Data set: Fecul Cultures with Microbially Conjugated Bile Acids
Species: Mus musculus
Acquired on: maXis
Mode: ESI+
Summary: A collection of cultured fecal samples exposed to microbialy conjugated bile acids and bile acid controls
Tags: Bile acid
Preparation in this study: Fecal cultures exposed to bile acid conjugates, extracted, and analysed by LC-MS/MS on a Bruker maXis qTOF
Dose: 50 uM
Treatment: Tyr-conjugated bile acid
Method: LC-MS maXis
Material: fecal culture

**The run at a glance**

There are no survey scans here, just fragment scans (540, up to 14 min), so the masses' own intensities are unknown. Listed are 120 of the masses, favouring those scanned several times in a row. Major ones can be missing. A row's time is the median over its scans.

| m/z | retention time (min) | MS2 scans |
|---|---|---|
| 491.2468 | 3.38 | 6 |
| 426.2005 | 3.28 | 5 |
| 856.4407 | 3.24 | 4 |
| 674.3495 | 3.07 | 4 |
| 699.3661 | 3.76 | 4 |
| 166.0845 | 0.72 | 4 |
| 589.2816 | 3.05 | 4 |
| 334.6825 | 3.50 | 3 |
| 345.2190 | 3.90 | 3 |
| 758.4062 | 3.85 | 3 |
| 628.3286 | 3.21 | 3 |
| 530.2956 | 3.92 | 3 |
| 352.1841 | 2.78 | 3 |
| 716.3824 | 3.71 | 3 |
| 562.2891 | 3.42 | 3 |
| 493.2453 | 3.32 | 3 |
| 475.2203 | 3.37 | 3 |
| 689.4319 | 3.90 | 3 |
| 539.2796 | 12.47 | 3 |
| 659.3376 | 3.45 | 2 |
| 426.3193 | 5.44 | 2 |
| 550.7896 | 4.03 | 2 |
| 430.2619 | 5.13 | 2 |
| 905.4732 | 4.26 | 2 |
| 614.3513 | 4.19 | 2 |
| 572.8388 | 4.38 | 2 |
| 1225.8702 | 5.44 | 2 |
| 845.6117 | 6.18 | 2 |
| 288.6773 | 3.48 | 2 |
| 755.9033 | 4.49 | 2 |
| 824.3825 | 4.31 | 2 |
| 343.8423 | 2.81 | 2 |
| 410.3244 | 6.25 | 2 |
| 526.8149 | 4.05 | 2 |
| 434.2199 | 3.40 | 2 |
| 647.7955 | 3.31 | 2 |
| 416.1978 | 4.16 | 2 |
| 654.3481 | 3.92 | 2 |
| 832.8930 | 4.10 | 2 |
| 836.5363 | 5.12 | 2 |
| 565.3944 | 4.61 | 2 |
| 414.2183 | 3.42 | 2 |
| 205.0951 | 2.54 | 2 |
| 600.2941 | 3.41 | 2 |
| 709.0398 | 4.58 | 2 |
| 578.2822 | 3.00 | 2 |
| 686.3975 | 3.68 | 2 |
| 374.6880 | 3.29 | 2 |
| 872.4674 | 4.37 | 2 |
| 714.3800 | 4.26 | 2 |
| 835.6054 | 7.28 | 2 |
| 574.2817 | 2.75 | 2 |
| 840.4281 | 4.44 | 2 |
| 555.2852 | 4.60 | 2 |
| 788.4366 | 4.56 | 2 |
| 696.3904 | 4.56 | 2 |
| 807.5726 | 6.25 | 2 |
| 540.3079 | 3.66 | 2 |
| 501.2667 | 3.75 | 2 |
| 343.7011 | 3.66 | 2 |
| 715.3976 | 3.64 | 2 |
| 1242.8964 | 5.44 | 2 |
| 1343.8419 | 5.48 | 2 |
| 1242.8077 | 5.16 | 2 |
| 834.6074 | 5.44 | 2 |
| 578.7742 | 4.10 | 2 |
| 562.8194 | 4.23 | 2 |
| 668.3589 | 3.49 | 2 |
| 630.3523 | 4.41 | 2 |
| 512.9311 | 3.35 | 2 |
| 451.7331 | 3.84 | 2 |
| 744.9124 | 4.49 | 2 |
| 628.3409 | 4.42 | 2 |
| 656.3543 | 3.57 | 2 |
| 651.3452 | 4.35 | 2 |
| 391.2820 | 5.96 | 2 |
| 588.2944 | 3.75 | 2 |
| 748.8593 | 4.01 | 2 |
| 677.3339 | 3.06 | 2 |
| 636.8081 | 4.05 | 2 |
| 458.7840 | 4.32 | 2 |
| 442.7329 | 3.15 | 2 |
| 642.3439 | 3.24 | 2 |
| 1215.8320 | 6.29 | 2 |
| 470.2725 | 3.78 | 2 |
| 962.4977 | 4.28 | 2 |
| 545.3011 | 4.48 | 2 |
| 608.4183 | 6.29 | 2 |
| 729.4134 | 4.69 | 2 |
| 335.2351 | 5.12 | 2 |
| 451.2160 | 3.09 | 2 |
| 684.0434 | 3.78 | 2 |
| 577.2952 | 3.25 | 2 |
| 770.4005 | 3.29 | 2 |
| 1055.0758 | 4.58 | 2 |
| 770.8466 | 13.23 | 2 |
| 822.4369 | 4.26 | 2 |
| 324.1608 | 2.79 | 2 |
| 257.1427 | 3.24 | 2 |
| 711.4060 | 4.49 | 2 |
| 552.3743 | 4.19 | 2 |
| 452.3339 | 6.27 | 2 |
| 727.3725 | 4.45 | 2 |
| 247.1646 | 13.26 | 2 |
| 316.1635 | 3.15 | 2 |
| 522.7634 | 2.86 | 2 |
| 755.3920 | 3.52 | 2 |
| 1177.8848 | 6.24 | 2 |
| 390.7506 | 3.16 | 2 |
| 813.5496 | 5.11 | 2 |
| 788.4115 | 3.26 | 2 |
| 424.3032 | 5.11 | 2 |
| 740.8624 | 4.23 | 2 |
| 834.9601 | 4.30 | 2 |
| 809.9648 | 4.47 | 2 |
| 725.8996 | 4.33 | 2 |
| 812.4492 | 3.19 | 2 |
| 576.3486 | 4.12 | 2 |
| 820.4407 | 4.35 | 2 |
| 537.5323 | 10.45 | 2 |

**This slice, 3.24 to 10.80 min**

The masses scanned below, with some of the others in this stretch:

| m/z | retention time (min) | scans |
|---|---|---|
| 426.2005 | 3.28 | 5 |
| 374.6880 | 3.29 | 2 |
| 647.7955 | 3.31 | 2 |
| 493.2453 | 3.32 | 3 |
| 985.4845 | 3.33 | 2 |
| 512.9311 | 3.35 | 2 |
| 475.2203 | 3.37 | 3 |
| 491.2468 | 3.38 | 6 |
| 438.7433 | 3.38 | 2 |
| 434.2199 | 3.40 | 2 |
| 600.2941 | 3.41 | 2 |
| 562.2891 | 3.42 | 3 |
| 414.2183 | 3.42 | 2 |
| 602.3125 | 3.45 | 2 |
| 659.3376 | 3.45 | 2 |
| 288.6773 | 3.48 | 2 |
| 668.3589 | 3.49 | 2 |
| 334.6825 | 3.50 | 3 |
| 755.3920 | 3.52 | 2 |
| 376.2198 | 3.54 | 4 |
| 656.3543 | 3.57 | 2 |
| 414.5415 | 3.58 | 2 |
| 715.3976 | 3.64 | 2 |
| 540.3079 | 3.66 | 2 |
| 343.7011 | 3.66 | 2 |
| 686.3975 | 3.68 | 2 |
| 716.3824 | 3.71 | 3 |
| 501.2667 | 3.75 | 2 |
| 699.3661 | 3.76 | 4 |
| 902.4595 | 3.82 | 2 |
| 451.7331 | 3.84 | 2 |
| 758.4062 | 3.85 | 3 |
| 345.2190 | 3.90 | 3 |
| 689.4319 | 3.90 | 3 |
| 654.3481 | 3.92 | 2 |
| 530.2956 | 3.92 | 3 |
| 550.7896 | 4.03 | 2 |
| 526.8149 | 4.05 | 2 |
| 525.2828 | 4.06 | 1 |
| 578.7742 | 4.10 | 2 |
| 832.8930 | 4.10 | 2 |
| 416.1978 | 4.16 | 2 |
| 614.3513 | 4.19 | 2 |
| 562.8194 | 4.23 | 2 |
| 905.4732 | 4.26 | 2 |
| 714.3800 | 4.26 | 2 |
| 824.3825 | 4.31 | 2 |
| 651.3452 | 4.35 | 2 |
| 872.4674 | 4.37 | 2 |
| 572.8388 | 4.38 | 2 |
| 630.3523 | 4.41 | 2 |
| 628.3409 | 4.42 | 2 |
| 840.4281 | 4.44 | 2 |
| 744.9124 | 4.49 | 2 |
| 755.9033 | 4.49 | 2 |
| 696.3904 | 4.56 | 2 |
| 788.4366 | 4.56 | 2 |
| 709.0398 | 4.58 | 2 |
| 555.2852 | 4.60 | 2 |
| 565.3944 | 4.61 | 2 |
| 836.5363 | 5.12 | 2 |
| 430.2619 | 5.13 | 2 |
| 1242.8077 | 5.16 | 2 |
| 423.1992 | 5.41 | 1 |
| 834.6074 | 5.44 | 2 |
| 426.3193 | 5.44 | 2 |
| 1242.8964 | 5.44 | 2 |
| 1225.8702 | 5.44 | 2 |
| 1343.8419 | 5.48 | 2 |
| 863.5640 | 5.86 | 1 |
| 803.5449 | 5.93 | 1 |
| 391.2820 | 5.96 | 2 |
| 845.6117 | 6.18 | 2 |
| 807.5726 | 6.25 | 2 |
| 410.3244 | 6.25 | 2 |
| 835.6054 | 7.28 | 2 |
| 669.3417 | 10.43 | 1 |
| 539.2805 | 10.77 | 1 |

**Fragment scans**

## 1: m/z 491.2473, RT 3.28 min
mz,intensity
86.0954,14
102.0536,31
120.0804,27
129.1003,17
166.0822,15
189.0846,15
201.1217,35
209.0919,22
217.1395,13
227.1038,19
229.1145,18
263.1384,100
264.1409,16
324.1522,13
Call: Ion formula probably C24H35N4O7+.
Annotated peaks: m/z 86.0954 C5H12N+; m/z 102.0536 C4H8NO2+; m/z 120.0804 C8H10N+; m/z 129.1003 C6H13N2O+; m/z 189.0846 C7H13N2O4+; m/z 201.1217 C9H17N2O3+; m/z 227.1038 C15H15O2+; m/z 324.1522 C15H22N3O5+ (loss of C9H13NO2)
Chance of each structure for C24H34N4O7 [M+H]+: CCC(C)C(NC(=O)C(N)CC(=O)O)C(=O)N1CCCC1C(=O)NC(Cc1ccccc1)C(=O)O 0.23; something else 0.77

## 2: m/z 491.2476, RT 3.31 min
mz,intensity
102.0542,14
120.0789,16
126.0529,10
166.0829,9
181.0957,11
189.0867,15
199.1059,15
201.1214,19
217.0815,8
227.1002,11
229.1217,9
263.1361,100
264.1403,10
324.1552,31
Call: Ion formula probably C24H35N4O7+.
Annotated peaks: m/z 102.0542 C4H8NO2+; m/z 120.0789 C8H10N+; m/z 126.0529 C6H8NO2+; m/z 181.0957 C9H13N2O2+; m/z 189.0867 C7H13N2O4+; m/z 199.1059 C9H15N2O3+; m/z 201.1214 C9H17N2O3+; m/z 217.0815 C8H13N2O5+; m/z 227.1002 C10H15N2O4+; m/z 229.1217 C15H17O2+; m/z 263.1361 C14H19N2O3+
Chance of each structure for C24H34N4O7 [M+H]+: CCC(C)C(NC(=O)C(N)CC(=O)O)C(=O)N1CCCC1C(=O)NC(Cc1ccccc1)C(=O)O 0.23; something else 0.77

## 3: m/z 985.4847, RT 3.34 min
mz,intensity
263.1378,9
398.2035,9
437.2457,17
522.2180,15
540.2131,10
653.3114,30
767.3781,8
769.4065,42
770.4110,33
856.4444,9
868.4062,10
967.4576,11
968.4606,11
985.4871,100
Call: Mass differences fit NH3 to 968.4606, C5H7NO3 to 856.4444. No formula scored well. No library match.

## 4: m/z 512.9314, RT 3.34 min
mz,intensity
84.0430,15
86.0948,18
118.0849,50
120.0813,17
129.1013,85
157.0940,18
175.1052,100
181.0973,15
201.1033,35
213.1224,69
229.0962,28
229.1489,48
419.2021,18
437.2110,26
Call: Fragments with one fitting formula: 118.0849 C5H12NO2+, 86.0948 C5H12N+. Commonly read as 86.0948 (leucine or isoleucine immonium), though other structures fit. No formula scored well. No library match.

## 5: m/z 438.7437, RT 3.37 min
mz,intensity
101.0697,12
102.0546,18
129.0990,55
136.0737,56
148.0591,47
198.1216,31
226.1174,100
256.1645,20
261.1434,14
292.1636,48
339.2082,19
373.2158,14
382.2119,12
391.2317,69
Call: Fragments with one fitting formula: 102.0546 C4H8NO2+, 101.0697 C4H9N2O+. No formula scored well. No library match.

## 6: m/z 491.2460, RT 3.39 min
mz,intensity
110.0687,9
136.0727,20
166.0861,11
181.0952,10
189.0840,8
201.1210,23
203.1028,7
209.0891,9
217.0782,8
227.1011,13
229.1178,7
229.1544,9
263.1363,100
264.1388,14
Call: Ion C24H35N4O7+, likely [M+H]+ of C24H34N4O7; structure open.
Annotated peaks: m/z 110.0687 C5H8N3+; m/z 166.0861 C9H12NO2+; m/z 181.0952 C9H13N2O2+; m/z 189.0840 C7H13N2O4+; m/z 201.1210 C9H17N2O3+; m/z 209.0891 C10H13N2O3+; m/z 227.1011 C10H15N2O4+; m/z 263.1363 C14H19N2O3+
Chance of each structure for C24H34N4O7 [M+H]+: CC(C)C(NC(=O)C(N)CCC(=O)O)C(=O)N1CCCC1C(=O)NC(Cc1ccccc1)C(=O)O (in silico) 0.11; CCC(C)C(NC(=O)C(N)CC(=O)O)C(=O)N1CCCC1C(=O)NC(Cc1ccccc1)C(=O)O 0.10; something else 0.79

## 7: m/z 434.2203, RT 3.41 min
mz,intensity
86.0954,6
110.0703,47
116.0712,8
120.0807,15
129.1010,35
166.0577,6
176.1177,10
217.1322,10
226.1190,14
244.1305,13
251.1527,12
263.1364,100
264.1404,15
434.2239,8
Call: Fragments with one fitting formula: 116.0712 C5H10NO2+, 86.0954 C5H12N+. No formula scored well. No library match.

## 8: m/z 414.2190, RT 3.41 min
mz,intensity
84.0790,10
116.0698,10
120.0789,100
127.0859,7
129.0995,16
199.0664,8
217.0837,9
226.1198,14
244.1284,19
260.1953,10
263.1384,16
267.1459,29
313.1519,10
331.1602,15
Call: Fragments with one fitting formula: 116.0698 C5H10NO2+, 84.0790 C5H10N+. No formula scored well. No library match.

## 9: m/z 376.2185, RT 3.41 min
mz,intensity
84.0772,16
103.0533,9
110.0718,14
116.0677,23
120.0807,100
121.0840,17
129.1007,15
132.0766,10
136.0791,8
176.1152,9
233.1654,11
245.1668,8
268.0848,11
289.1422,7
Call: Ion formula probably C20H30N3O4+. This spectrum alone may not be enough to confirm it.
Annotated peaks: m/z 103.0533 C8H7+; m/z 120.0807 C8H10N+; m/z 129.1007 C6H13N2O+; m/z 132.0766 C4H10N3O2+; m/z 176.1152 C10H14N3+; m/z 289.1422 C17H21O4+ (loss of C3H9N3)

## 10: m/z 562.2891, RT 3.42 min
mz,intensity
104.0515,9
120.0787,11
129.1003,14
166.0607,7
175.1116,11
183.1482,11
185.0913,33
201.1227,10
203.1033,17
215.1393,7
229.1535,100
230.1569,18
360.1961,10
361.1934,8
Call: Ion C24H44N5O8S+, likely [M+H]+ of C24H43N5O8S; structure open. This scan alone may not settle the call.
Annotated peaks: m/z 104.0515 C4H10NS+; m/z 120.0787 C8H10N+; m/z 129.1003 C6H13N2O+; m/z 183.1482 C10H19N2O+; m/z 185.0913 C8H13N2O3+; m/z 201.1227 C9H17N2O3+; m/z 229.1535 C11H21N2O3+; m/z 361.1934 C16H29N2O7+

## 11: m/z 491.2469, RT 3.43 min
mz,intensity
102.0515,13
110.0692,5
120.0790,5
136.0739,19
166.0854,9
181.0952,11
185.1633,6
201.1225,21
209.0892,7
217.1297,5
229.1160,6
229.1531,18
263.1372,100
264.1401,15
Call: Ion formula probably C24H35N4O7+.
Annotated peaks: m/z 110.0692 C5H8N3+; m/z 120.0790 C8H10N+; m/z 136.0739 C8H10NO+; m/z 166.0854 C9H12NO2+; m/z 181.0952 C9H13N2O2+; m/z 185.1633 C10H21N2O+; m/z 201.1225 C9H17N2O3+; m/z 209.0892 C10H13N2O3+; m/z 229.1160 C10H17N2O4+; m/z 229.1531 C11H21N2O3+; m/z 263.1372 C14H19N2O3+

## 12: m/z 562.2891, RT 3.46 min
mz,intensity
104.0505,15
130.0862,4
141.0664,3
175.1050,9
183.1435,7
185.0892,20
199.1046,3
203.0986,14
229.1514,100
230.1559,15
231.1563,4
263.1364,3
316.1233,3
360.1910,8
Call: Ion C24H44N5O8S+, likely [M+H]+ of C24H43N5O8S; structure open.
Annotated peaks: m/z 104.0505 C4H10NS+; m/z 175.1050 C7H15N2O3+; m/z 185.0892 C8H13N2O3+; m/z 229.1514 C11H21N2O3+

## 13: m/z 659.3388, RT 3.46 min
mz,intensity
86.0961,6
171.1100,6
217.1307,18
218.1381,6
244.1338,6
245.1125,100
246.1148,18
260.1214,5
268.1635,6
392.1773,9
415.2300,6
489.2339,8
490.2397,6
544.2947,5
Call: [M+H]+ of C32H46N6O9; probably CC(NC(=O)C(N)C(C)C)C(=O)N1CCCC1C(=O)NC(Cc1ccccc1)C(=O)N1CCCC1C(=O)NC(CCC(=O)O)C(=O)O or a near isomer. Class: Carboxylic acids and derivatives.
Annotated peaks: m/z 86.0961 C5H12N+; m/z 217.1307 C13H17N2O+; m/z 260.1214 C10H18N3O5+; m/z 268.1635 C13H22N3O3+; m/z 490.2397 C26H36NO8+ (loss of C6H11N5O)

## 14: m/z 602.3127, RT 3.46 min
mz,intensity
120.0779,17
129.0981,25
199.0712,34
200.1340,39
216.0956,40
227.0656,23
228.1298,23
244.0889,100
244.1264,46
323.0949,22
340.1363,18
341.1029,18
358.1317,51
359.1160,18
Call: Ion C25H44N7O10+, likely [M+H]+ of C25H43N7O10; structure open. This scan alone may not settle the call.

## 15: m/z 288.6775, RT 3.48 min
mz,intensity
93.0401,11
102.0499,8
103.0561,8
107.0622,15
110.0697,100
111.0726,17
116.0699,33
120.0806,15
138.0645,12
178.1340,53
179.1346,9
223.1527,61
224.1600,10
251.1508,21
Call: No formula scored well. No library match.

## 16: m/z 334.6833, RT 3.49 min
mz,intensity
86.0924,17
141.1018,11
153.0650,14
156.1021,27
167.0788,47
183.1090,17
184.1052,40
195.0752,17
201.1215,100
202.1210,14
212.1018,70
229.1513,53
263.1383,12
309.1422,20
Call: No formula scored well. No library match.

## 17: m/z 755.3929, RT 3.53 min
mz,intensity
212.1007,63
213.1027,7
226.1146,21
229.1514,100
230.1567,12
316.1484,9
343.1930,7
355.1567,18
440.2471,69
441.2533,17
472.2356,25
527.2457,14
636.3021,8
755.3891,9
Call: Ion C33H55N8O12+, likely [M+H]+ of C33H54N8O12; structure open.
Annotated peaks: m/z 212.1007 C9H14N3O3+; m/z 755.3891 C33H55N8O12+ (precursor)

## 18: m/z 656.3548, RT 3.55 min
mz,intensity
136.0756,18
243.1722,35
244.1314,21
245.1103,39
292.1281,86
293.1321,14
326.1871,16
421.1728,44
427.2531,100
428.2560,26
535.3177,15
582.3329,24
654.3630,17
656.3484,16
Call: Tentative formulas, best first: C33H55NO10P+ 0.15. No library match.

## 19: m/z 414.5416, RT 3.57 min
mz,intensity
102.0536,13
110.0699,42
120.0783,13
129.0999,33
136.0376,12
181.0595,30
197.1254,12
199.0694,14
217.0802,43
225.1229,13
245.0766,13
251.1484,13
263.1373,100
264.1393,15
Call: Fragments with one fitting formula: 102.0536 C4H8NO2+. No formula scored well. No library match.

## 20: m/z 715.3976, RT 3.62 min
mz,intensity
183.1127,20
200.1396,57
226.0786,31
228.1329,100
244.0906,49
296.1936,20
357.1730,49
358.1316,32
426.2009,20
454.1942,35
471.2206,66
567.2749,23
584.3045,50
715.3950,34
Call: Ion C31H55N8O11+, likely [M+H]+ of C31H54N8O11; structure open. This scan alone may not settle the call.
Annotated peaks: m/z 183.1127 C9H15N2O2+; m/z 228.1329 C10H18N3O3+; m/z 296.1936 C15H26N3O3+; m/z 454.1942 C17H32N3O11+; m/z 715.3950 C31H55N8O11+ (precursor)

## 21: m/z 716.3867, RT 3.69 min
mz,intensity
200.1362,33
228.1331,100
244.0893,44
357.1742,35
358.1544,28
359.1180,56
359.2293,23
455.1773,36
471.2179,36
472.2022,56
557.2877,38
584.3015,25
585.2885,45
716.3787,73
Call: Ion C31H54N7O12+, likely [M+H]+ of C31H53N7O12; structure open.
Annotated peaks: m/z 228.1331 C10H18N3O3+; m/z 455.1773 C19H27N4O9+; m/z 472.2022 C19H30N5O9+; m/z 716.3787 C31H54N7O12+ (precursor)

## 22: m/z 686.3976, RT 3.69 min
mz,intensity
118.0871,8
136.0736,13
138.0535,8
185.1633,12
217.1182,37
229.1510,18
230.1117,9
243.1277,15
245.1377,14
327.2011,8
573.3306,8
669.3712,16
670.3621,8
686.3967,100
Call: Mass differences fit NH3 to 669.3712. No formula scored well. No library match.

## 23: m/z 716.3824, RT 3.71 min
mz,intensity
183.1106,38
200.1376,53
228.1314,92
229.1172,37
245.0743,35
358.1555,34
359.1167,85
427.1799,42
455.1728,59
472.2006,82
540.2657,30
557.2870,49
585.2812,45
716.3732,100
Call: Ion C31H54N7O12+, likely [M+H]+ of C31H53N7O12; structure open.
Annotated peaks: m/z 183.1106 C9H15N2O2+; m/z 200.1376 C9H18N3O2+; m/z 228.1314 C10H18N3O3+; m/z 472.2006 C19H30N5O9+; m/z 716.3732 C31H54N7O12+ (precursor)

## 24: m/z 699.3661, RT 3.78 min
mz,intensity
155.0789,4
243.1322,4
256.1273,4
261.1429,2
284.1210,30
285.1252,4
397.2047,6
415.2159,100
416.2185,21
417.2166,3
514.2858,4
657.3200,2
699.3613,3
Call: Tentative formulas, best first: C38H50F3N4O5+ 0.38; C41H49F2N4O4+ 0.38. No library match.

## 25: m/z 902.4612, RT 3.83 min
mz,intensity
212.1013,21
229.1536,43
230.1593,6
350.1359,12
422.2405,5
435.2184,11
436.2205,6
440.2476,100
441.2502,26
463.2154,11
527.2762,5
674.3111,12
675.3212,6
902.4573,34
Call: Tentatively CCC(C)C(NC(=O)C1CCCN1C(=O)C(CC(N)=O)NC(=O)C1CCCN1C(=O)C(NC(=O)C(CC(=O)O)NC(=O)C(CO)NC(=O)C(N)Cc1ccccc1)C(C)CC)C(=O)O or a related isomer (C42H63N9O13, [M+H]+). Class: Peptidomimetics.
Annotated peaks: m/z 212.1013 C9H14N3O3+; m/z 229.1536 C11H21N2O3+; m/z 902.4573 C42H64N9O13+ (precursor)
Chance of each structure for C42H63N9O13 [M+H]+: CCC(C)C(NC(=O)C1CCCN1C(=O)C(CC(N)=O)NC(=O)C1CCCN1C(=O)C(NC(=O)C(CC(=O)O)NC(=O)C(CO)NC(=O)C(N)Cc1ccccc1)C(C)CC)C(=O)O 0.28; something else 0.72

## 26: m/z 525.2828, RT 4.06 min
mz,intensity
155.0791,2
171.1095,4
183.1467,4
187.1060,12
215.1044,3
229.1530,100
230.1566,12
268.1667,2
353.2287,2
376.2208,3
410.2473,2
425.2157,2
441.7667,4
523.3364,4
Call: No formula scored well. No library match.

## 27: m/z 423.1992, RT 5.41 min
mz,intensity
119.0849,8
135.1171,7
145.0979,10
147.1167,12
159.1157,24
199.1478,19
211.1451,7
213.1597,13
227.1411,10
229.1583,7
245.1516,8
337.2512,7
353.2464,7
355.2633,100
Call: Fragments with one fitting formula: 159.1157 C12H15+, 135.1171 C10H15+, 119.0849 C9H11+. No formula scored well. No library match.

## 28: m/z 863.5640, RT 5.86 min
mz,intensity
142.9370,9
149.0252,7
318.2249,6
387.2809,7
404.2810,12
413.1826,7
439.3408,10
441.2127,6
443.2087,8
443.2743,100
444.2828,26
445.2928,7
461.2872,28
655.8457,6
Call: Ion formula probably C50H80NaO10+. This scan alone may not settle the call.
Annotated peaks: m/z 387.2809 C23H40NaO3+; m/z 439.3408 C26H47O5+

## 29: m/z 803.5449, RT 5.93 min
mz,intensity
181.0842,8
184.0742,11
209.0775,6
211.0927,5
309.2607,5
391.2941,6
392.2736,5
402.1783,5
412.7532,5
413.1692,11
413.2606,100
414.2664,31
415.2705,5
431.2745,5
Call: Ion formula probably C48H76NaO8+. This scan alone may not settle the call.
Annotated peaks: m/z 181.0842 C10H13O3+

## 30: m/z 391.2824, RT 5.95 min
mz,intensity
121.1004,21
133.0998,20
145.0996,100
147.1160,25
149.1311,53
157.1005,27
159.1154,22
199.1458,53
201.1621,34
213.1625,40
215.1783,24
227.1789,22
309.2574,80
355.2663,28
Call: C24H38O4, [M+H]+: 12-Ketolithocholic acid or an isomer (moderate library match). CC(CCC(=O)O)C1CCC2C3CCC4CC(O)CCC4(C)C3CC(=O)C12C. (Lipids and lipid-like molecules > Steroids and steroid derivatives).
Annotated peaks: m/z 121.1004 C9H13+; m/z 133.0998 C10H13+; m/z 145.0996 C11H13+; m/z 147.1160 C11H15+; m/z 149.1311 C11H17+; m/z 157.1005 C12H13+; m/z 159.1154 C12H15+; m/z 199.1458 C15H19+ (loss of C9H20O4); m/z 201.1621 C15H21+ (loss of C9H18O4); m/z 213.1625 C16H21+ (loss of C8H18O4); m/z 215.1783 C16H23+ (loss of C8H16O4); m/z 227.1789 C17H23+ (loss of C7H16O4); m/z 309.2574 C23H33+

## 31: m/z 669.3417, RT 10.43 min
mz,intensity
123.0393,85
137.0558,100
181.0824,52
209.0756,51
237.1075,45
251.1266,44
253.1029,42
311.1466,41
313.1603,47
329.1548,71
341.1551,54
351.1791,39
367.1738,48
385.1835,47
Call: Tentative formulas, best first: C32H54NaO13+ 0.12. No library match.

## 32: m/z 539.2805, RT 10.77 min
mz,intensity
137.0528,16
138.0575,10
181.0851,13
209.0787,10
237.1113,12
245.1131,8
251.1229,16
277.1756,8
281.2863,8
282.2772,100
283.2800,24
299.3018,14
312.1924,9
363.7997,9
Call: No formula scored well. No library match.

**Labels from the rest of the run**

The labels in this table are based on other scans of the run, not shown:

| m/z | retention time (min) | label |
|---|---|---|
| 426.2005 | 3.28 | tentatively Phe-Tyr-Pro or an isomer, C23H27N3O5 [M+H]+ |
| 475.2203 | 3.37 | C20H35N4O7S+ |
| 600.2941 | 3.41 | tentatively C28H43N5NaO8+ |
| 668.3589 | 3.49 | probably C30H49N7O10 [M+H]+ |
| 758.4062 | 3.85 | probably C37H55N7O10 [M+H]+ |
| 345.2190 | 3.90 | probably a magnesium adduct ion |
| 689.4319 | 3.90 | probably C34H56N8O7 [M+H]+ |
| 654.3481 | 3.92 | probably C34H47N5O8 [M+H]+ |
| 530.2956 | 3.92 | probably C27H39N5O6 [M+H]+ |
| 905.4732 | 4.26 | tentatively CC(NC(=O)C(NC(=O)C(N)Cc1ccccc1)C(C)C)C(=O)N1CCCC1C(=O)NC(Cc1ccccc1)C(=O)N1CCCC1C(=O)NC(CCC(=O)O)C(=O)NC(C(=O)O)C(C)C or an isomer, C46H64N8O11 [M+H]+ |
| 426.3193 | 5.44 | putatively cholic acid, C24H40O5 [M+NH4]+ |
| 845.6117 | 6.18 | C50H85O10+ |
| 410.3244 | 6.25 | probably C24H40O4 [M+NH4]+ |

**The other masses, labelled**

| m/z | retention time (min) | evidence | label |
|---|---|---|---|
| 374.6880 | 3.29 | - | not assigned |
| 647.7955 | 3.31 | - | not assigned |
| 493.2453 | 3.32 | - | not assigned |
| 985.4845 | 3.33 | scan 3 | not assigned |
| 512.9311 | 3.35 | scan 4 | not assigned |
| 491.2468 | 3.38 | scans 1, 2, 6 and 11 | probably C24H34N4O7 [M+H]+ |
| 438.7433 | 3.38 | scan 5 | not assigned |
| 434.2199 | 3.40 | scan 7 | not assigned |
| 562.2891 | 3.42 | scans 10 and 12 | probably C24H43N5O8S [M+H]+ |
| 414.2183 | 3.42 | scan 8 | not assigned |
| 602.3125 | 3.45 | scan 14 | probably C25H43N7O10 [M+H]+ |
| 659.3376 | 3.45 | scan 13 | likely CC(NC(=O)C(N)C(C)C)C(=O)N1CCCC1C(=O)NC(Cc1ccccc1)C(=O)N1CCCC1C(=O)NC(CCC(=O)O)C(=O)O or an isomer, C32H46N6O9 [M+H]+ |
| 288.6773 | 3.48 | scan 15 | not assigned |
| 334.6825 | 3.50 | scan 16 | not assigned |
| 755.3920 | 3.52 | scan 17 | probably C33H54N8O12 [M+H]+ |
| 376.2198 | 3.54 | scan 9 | tentatively C20H30N3O4+ |
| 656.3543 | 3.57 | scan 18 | not assigned |
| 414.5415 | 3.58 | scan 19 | not assigned |
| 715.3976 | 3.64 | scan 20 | probably C31H54N8O11 [M+H]+ |
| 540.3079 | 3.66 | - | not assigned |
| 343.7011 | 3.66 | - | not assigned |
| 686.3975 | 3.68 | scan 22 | not assigned |
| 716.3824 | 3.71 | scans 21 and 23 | probably C31H53N7O12 [M+H]+ |
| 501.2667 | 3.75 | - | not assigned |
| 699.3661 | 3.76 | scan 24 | not assigned |
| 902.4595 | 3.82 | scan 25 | tentatively CCC(C)C(NC(=O)C1CCCN1C(=O)C(CC(N)=O)NC(=O)C1CCCN1C(=O)C(NC(=O)C(CC(=O)O)NC(=O)C(CO)NC(=O)C(N)Cc1ccccc1)C(C)CC)C(=O)O or an isomer, C42H63N9O13 [M+H]+ |
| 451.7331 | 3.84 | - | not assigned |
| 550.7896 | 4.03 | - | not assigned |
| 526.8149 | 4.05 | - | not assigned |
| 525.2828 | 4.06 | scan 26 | not assigned |
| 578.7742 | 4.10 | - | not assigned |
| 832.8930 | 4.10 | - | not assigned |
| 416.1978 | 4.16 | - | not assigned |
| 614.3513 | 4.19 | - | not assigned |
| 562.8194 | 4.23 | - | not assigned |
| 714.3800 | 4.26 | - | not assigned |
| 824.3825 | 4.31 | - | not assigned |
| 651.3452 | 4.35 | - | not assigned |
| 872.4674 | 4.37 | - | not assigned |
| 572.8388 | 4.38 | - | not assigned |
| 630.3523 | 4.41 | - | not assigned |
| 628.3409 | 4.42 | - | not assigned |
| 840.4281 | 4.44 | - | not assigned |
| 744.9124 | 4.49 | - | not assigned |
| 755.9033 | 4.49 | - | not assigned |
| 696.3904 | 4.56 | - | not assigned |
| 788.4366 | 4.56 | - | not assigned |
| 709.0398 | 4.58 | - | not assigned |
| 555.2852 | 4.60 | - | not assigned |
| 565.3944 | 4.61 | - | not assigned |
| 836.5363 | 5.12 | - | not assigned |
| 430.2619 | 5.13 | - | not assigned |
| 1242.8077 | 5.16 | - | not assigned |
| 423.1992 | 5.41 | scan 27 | not assigned |
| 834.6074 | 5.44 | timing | probably [2M+NH4]+ of the molecule that gives 426.3193 (putatively cholic acid) |
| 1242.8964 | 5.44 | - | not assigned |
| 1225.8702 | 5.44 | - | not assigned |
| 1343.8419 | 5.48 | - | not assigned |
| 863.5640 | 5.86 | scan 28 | tentatively C50H80NaO10+ |
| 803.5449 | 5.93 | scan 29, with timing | probably [2M+Na]+ of the molecule that gives 391.2820 (tentatively 12-Ketolithocholic acid or an isomer) |
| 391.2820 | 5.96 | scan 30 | tentatively 12-Ketolithocholic acid or an isomer, C24H38O4 [M+H]+ |
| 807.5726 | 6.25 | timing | probably [2M+Na]+ of the molecule that gives 410.3244 (C24H40O4) |
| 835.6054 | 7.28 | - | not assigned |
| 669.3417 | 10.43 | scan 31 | not assigned |
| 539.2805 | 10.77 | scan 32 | not assigned |

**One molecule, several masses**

- At 5.44 min, 2 masses probably come from one molecule, putatively cholic acid (C24H40O5): 426.3193 [M+NH4]+ and 834.6074 [2M+NH4]+.
- At 5.96 min, 2 masses probably come from one molecule, tentatively 12-Ketolithocholic acid or an isomer (C24H38O4): 391.2820 [M+H]+ and 803.5449 [2M+Na]+.
- At 6.25 min, 2 masses probably come from one molecule, C24H40O4: 410.3244 [M+NH4]+ and 807.5726 [2M+Na]+.